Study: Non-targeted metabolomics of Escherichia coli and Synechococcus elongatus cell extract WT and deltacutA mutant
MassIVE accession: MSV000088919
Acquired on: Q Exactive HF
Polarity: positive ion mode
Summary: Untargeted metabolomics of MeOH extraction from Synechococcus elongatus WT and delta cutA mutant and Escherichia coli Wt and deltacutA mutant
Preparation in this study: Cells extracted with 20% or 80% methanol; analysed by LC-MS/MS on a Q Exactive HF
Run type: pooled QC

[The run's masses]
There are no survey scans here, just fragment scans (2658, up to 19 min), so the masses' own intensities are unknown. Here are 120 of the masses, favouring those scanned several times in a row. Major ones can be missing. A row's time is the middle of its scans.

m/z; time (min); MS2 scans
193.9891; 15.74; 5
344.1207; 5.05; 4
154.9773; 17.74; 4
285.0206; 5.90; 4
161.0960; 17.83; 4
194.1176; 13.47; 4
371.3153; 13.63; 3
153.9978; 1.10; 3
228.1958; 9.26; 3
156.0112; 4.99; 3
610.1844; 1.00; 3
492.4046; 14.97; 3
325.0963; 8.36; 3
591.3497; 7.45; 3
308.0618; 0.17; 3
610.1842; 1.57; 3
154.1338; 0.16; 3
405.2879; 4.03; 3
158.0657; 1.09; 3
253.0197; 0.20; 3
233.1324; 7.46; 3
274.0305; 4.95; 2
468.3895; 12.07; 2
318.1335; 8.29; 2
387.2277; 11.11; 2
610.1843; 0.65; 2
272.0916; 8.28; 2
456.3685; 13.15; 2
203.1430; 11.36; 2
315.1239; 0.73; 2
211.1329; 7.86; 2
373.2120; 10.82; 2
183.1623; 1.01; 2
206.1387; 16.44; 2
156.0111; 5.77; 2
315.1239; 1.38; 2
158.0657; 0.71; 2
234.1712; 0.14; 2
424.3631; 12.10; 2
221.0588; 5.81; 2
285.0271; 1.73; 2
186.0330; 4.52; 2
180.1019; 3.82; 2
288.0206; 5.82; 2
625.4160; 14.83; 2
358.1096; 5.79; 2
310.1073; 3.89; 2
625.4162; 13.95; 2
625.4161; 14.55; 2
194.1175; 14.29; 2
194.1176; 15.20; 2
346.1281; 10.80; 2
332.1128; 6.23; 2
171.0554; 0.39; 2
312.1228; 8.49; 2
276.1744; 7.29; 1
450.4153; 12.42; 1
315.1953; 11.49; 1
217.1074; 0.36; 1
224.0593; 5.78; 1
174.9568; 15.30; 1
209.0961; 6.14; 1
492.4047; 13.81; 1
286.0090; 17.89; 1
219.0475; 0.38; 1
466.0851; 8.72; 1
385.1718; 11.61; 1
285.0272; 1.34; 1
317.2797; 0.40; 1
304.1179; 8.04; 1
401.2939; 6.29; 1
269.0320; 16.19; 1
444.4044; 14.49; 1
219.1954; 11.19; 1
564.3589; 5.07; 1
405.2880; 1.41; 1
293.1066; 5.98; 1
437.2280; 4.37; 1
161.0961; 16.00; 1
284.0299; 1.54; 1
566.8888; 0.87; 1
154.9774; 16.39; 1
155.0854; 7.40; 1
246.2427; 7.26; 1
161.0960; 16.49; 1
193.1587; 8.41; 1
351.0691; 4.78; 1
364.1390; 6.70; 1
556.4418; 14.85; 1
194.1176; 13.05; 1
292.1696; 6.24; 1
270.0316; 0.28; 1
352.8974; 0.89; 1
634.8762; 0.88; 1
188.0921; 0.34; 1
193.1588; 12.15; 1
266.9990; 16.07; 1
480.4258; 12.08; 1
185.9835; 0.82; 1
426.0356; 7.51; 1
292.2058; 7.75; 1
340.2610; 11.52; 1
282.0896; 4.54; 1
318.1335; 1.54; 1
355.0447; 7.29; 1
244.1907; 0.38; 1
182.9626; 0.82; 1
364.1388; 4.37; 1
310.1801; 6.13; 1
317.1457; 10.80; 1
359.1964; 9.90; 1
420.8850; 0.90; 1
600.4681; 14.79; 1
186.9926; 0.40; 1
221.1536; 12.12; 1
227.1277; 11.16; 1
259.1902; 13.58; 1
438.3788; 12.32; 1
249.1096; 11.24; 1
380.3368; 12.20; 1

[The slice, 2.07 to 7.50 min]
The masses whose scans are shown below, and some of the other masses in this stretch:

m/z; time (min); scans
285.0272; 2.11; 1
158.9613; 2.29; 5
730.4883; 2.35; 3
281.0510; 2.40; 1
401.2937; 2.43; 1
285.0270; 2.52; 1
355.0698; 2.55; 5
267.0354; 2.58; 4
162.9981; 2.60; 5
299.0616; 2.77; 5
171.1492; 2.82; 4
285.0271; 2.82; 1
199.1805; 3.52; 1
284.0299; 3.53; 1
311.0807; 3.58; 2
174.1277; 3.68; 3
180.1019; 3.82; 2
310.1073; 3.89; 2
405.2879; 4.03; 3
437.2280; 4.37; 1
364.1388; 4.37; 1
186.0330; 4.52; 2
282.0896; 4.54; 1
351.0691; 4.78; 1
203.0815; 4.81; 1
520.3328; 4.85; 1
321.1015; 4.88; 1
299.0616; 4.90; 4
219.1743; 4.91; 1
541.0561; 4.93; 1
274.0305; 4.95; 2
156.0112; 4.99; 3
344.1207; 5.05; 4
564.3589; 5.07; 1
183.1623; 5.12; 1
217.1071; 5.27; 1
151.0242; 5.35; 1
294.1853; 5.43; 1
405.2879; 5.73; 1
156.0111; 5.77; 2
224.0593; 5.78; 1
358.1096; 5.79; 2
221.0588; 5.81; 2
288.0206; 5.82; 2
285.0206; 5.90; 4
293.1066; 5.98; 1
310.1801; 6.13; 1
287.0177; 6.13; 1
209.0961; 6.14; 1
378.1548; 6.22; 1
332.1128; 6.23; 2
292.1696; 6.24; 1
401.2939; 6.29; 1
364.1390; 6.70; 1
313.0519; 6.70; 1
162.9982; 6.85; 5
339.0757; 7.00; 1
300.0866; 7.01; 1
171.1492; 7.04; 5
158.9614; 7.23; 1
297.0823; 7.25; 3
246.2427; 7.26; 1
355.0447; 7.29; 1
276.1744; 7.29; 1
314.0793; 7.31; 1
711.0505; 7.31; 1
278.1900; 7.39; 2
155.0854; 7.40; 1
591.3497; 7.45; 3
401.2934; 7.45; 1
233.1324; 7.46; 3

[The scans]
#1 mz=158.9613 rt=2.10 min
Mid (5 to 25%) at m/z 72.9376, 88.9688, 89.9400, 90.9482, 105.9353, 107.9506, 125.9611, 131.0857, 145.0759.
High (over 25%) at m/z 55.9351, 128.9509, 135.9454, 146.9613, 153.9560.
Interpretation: Reads as salt cluster ion.

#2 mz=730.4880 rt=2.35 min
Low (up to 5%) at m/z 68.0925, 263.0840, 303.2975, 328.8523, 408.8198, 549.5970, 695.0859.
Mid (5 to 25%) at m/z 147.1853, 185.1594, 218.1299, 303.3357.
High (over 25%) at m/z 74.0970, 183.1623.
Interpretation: Low-mass fragments fit 74.0970 C4H12N+. Formula candidates: C42H68NO9+, score 0.37. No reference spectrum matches.

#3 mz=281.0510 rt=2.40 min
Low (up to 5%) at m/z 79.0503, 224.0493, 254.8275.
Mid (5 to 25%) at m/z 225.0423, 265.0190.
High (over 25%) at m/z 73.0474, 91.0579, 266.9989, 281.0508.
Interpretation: Reads as siloxane background ion.

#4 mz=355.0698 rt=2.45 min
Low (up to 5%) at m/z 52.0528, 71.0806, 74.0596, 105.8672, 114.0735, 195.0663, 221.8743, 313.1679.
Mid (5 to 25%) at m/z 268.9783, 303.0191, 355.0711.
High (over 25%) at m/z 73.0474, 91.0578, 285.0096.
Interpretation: Reads as siloxane background ion.

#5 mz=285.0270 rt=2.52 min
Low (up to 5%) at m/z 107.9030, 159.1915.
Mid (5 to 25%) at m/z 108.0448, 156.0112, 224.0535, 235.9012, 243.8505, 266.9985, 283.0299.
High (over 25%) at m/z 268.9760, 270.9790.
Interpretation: Reads as inorganic or metal-containing ion.

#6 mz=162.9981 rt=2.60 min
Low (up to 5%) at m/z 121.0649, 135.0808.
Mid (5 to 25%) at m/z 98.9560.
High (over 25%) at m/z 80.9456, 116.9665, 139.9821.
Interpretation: Reads as inorganic or metal-containing ion.

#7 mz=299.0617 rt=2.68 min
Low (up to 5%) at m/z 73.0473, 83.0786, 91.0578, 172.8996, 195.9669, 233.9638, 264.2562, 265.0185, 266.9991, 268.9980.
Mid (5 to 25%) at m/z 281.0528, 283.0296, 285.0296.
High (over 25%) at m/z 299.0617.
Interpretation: Reads as metal adduct ion.

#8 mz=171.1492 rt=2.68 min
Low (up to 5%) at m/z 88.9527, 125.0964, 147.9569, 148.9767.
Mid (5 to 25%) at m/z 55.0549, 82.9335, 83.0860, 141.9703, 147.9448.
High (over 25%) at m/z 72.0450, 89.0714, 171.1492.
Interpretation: C9H19N2O+; most likely C9H18N2O as [M+H]+. No structure assigned.
Peak formulas, by exact mass:
- 55.0549 = C4H7+
- 72.0450 = C3H6NO+
- 83.0860 = C6H11+
- 89.0714 = C3H9N2O+
- 171.1492 = precursor
Candidates for C9H18N2O [M+H]+, with the chance of each:
- 28% 3-Cyclohexyl-1,1-dimethylurea, CN(C)C(=O)NC1CCCCC1
- 72% other

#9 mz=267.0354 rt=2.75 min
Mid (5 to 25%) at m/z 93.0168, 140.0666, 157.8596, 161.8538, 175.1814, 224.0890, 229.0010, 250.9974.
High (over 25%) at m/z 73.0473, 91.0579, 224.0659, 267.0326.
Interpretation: Reads as siloxane background ion.

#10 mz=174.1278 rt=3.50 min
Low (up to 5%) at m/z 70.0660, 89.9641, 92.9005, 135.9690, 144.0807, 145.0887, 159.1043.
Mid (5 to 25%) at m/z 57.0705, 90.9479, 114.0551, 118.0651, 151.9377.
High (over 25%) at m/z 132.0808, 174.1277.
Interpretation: Ion formula C12H16N+; adduct and structure open.
Peak formulas, by exact mass:
- 57.0705 = C4H9+
- 70.0660 = C4H8N+
- 118.0651 = C8H8N+
- 132.0808 = C9H10N+
- 144.0807 = C10H10N+
- 145.0887 = C10H11N+•
- 159.1043 = C11H13N+•
- 174.1277 = precursor
Candidates for C12H15N [M+H]+, with the chance of each:
- 24% 2,2,4-Trimethyl-1,2-dihydroquinoline, CC1=CC(C)(C)Nc2ccccc21
- 6% 3-(2-methylpropyl)-1H-indole, CC(C)Cc1c[nH]c2ccccc12
- 4% 3-tert-butyl-1H-indole, CC(C)(C)c1c[nH]c2ccccc12
- 66% other

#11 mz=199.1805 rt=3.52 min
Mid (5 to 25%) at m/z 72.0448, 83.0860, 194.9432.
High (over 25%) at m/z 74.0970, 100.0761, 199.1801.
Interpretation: C11H23N2O+; most likely C11H22N2O as [M+H]+. No structure assigned. Likely class: Organic carbonic acids and derivatives.
Peak formulas, by exact mass:
- 72.0448 = C3H6NO+
- 74.0970 = C4H12N+
- 83.0860 = C6H11+
- 100.0761 = C5H10NO+
- 199.1801 = precursor
Candidates for C11H22N2O [M+H]+, with the chance of each:
- 20% 3-cyclohexyl-1,1-diethylurea, CCN(CC)C(=O)NC1CCCCC1
- 80% other

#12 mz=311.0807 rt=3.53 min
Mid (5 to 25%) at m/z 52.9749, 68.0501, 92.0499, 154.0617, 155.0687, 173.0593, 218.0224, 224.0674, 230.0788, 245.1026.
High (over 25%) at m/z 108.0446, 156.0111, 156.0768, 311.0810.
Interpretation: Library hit: Sulfadimethoxine; C12H14N4O4S; [M+H]+; COc1cc(NS(=O)(=O)c2ccc(N)cc2)nc(OC)n1. Class: Benzene and substituted derivatives.
Peak formulas, by exact mass:
- 92.0499 = C6H6N+
- 108.0446 = C6H6NO+
- 154.0617 = C6H8N3O2+
- 156.0111 = C6H6NO2S+
- 156.0768 = C6H10N3O2+
- 218.0224 = C6H8N3O4S+
- 245.1026 = C12H13N4O2+
- 311.0810 = precursor

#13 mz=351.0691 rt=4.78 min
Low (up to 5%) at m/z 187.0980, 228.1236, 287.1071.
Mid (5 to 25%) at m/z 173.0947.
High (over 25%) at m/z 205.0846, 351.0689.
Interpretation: Formula: undetermined. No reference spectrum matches.

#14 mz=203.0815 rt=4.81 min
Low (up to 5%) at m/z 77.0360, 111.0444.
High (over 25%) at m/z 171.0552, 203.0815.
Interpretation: C11H11N2O2+; most likely C11H10N2O2 as [M+H]+. No structure assigned.
Peak formulas, by exact mass:
- 171.0552 = C10H7N2O+
- 203.0815 = precursor

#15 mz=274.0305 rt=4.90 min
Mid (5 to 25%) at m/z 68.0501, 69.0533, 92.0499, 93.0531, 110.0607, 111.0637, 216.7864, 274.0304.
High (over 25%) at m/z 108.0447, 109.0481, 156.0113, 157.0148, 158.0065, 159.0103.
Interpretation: Low-mass fragments fit 92.0499 C6H6N+. Formula: undetermined. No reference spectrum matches.

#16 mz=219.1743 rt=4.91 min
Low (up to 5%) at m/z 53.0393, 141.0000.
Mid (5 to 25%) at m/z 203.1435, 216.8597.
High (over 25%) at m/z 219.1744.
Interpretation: Ion formula probably C15H23O+.

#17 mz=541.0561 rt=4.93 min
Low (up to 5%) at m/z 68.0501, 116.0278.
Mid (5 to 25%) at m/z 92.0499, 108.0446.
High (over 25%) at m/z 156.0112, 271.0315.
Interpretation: Low-mass fragments fit 108.0446 C6H6NO+, 92.0499 C6H6N+. Formula: undetermined. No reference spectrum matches.

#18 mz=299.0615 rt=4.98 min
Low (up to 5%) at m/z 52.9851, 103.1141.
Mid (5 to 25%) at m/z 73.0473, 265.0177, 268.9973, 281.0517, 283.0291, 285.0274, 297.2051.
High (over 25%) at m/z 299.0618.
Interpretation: Reads as metal adduct ion.

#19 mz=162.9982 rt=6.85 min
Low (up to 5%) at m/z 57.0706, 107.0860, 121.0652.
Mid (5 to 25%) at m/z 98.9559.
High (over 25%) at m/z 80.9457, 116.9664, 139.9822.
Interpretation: Reads as inorganic or metal-containing ion.

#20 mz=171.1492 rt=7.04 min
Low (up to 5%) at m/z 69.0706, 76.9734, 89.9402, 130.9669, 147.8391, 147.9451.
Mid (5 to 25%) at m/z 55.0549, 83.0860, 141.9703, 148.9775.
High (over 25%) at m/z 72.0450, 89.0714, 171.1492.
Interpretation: C9H19N2O+; most likely C9H18N2O as [M+H]+. No structure assigned.
Peak formulas, by exact mass:
- 55.0549 = C4H7+
- 72.0450 = C3H6NO+
- 83.0860 = C6H11+
- 89.0714 = C3H9N2O+
- 171.1492 = precursor
Candidates for C9H18N2O [M+H]+, with the chance of each:
- 28% 3-Cyclohexyl-1,1-dimethylurea, CN(C)C(=O)NC1CCCCC1
- 72% other

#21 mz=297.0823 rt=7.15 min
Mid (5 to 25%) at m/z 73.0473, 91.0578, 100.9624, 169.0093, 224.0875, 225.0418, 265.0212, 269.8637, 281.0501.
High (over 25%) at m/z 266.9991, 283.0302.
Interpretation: Reads as iron adduct ion (FeC10H25O4S+).

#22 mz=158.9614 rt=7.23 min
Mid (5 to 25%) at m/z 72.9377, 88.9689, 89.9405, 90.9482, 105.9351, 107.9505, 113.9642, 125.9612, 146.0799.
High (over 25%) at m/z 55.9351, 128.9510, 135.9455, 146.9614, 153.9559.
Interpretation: Reads as salt cluster ion.

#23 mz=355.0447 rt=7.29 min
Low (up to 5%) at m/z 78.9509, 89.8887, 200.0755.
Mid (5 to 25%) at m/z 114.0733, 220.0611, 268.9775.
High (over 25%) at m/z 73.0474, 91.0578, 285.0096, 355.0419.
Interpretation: Reads as siloxane background ion.

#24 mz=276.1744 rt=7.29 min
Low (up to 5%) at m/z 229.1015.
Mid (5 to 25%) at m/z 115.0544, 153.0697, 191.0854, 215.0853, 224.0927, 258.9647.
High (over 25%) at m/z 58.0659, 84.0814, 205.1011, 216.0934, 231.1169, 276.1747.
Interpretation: [M+H]+ of C20H21N, probably cyclobenzaprine, CN(C)CCC=C1c2ccccc2C=Cc2ccccc21. Likely class: Dibenzocycloheptenes.
Peak formulas, by exact mass:
- 58.0659 = C3H8N+ dimethyliminium
- 84.0814 = C5H10N+
- 115.0544 = C9H7+
- 153.0697 = C12H9+
- 191.0854 = C15H11+
- 205.1011 = C16H13+
- 216.0934 = C17H12+•
- 231.1169 = C18H15+
- 276.1747 = precursor
Candidates for C20H21N [M+H]+, with the chance of each:
- 76% cyclobenzaprine, CN(C)CCC=C1c2ccccc2C=Cc2ccccc21
- 24% other

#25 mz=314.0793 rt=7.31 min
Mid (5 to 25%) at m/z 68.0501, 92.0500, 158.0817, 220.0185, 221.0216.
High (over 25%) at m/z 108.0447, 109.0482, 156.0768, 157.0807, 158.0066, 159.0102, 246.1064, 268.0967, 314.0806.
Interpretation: Low-mass fragments fit 156.0768 C6H10N3O2+, 108.0447 C6H6NO+, 92.0500 C6H6N+. Formula: undetermined. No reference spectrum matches.

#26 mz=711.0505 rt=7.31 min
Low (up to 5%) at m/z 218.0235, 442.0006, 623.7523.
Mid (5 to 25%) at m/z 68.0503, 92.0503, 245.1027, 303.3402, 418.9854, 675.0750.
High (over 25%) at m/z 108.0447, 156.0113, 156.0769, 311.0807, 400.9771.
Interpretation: Low-mass fragments fit 156.0769 C6H10N3O2+, 108.0447 C6H6NO+. Formula: undetermined. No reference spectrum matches.

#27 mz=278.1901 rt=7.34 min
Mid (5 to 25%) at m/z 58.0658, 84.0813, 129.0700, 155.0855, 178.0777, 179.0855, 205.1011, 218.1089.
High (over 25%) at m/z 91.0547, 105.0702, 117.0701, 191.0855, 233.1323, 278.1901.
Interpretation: Amitriptyline, C20H23N, [M+H]+, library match (level 2). SMILES c1ccc2c(c1)C(=CCCN(C)C)c1ccccc1CC2. (Benzenoids > Dibenzocycloheptenes).
Peak formulas, by exact mass:
- 58.0658 = C3H8N+ dimethyliminium
- 84.0813 = C5H10N+
- 91.0547 = C7H7+ benzyl/tropylium
- 105.0702 = C8H9+
- 117.0701 = C9H9+
- 129.0700 = C10H9+
- 155.0855 = C12H11+
- 179.0855 = C14H11+
- 191.0855 = C15H11+
- 205.1011 = C16H13+
- 218.1089 = C17H14+•
- 233.1323 = C18H17+
- 278.1901 = precursor

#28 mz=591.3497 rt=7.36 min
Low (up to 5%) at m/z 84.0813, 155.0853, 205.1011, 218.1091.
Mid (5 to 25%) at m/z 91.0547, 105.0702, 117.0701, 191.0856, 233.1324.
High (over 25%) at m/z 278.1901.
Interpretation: Low-mass fragments fit 117.0701 C9H9+, 105.0702 C8H9+, 91.0547 C7H7+. Formula candidates: C40H48ClN2+, score 0.08. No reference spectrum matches.

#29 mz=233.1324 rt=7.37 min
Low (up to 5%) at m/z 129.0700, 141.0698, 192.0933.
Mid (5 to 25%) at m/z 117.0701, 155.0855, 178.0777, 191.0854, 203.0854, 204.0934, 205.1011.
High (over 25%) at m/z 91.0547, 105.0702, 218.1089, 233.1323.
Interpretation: Ion formula C18H17+; adduct and structure open.
Peak formulas, by exact mass:
- 91.0547 = C7H7+
- 105.0702 = C8H9+
- 117.0701 = C9H9+
- 129.0700 = C10H9+
- 155.0855 = C12H11+
- 191.0854 = C15H11+
- 203.0854 = C16H11+
- 204.0934 = C16H12+•
- 205.1011 = C16H13+
- 218.1089 = C17H14+•
- 233.1323 = precursor

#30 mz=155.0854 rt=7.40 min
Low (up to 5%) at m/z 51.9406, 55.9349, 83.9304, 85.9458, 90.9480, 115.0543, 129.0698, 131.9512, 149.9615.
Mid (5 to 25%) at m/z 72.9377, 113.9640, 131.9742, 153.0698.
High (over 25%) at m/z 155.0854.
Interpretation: Ion formula C12H11+; adduct and structure open. May be an in-source fragment.

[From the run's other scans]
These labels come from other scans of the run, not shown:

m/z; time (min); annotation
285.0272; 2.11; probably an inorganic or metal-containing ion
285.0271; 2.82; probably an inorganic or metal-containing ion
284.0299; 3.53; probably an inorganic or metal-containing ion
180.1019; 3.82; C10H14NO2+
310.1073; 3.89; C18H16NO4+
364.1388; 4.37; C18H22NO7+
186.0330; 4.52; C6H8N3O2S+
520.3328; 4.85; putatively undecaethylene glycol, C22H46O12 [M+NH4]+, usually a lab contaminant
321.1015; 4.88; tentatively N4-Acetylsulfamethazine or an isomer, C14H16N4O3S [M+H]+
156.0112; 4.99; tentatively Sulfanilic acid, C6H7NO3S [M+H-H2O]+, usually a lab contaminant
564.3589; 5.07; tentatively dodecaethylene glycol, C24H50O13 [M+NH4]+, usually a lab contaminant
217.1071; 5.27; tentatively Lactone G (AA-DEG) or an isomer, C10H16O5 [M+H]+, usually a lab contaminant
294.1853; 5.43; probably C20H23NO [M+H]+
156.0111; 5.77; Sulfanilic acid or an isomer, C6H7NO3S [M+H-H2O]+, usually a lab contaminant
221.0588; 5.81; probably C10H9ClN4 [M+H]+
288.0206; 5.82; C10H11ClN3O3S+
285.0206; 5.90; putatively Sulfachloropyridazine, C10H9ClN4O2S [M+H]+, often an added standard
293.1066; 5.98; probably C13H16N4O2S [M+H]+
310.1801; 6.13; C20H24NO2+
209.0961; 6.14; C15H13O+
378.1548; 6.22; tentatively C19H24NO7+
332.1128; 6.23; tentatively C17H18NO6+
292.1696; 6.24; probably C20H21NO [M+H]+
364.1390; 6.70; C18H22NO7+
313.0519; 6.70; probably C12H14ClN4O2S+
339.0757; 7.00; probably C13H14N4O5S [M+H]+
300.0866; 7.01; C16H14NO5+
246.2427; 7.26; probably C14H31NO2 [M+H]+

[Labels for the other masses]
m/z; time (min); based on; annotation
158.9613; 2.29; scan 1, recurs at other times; probably a salt cluster ion (perhaps background, or a peak's tail)
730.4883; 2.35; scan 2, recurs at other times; unknown (perhaps background, or a peak's tail)
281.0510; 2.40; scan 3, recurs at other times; probably a siloxane background ion (perhaps background, or a peak's tail)
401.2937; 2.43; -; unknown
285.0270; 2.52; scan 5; probably an inorganic or metal-containing ion
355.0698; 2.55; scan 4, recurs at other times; probably a siloxane background ion (perhaps background, or a peak's tail)
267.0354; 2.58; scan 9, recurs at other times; probably a siloxane background ion (perhaps background, or a peak's tail)
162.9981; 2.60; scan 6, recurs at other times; probably an inorganic or metal-containing ion (perhaps background, or a peak's tail)
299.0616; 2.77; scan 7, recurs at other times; probably a metal adduct ion (perhaps background, or a peak's tail)
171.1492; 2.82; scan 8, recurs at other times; probably C9H18N2O [M+H]+ (perhaps background, or a peak's tail)
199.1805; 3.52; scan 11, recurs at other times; probably C11H22N2O [M+H]+ (perhaps background, or a peak's tail)
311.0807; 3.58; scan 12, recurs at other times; putatively Sulfadimethoxine, C12H14N4O4S [M+H]+, often an added standard (perhaps background, or a peak's tail)
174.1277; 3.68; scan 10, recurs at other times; C12H16N+ (perhaps background, or a peak's tail)
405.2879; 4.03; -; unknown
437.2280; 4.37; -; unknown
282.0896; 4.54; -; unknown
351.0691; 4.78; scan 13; unknown
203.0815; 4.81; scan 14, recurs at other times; probably C11H10N2O2 [M+H]+ (perhaps background, or a peak's tail)
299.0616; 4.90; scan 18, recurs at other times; probably a metal adduct ion (perhaps background, or a peak's tail)
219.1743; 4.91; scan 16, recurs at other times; tentatively C15H23O+ (perhaps background, or a peak's tail)
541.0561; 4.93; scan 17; unknown
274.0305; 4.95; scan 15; unknown
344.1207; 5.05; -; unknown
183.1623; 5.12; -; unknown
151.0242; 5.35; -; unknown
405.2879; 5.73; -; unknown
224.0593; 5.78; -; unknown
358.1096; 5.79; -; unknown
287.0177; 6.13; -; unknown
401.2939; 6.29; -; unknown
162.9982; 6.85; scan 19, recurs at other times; probably an inorganic or metal-containing ion (perhaps background, or a peak's tail)
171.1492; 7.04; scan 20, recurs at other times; probably C9H18N2O [M+H]+ (perhaps background, or a peak's tail)
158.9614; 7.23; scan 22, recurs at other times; probably a salt cluster ion (perhaps background, or a peak's tail)
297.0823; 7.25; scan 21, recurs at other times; probably an iron adduct ion (perhaps background, or a peak's tail)
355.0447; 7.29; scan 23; probably a siloxane background ion
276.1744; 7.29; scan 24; likely cyclobenzaprine, C20H21N [M+H]+
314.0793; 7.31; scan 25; unknown
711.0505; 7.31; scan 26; unknown
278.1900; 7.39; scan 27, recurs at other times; putatively Amitriptyline, C20H23N [M+H]+ (perhaps background, or a peak's tail)
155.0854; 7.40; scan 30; probably C12H11+
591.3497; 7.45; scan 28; unknown
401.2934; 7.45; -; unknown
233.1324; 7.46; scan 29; C18H17+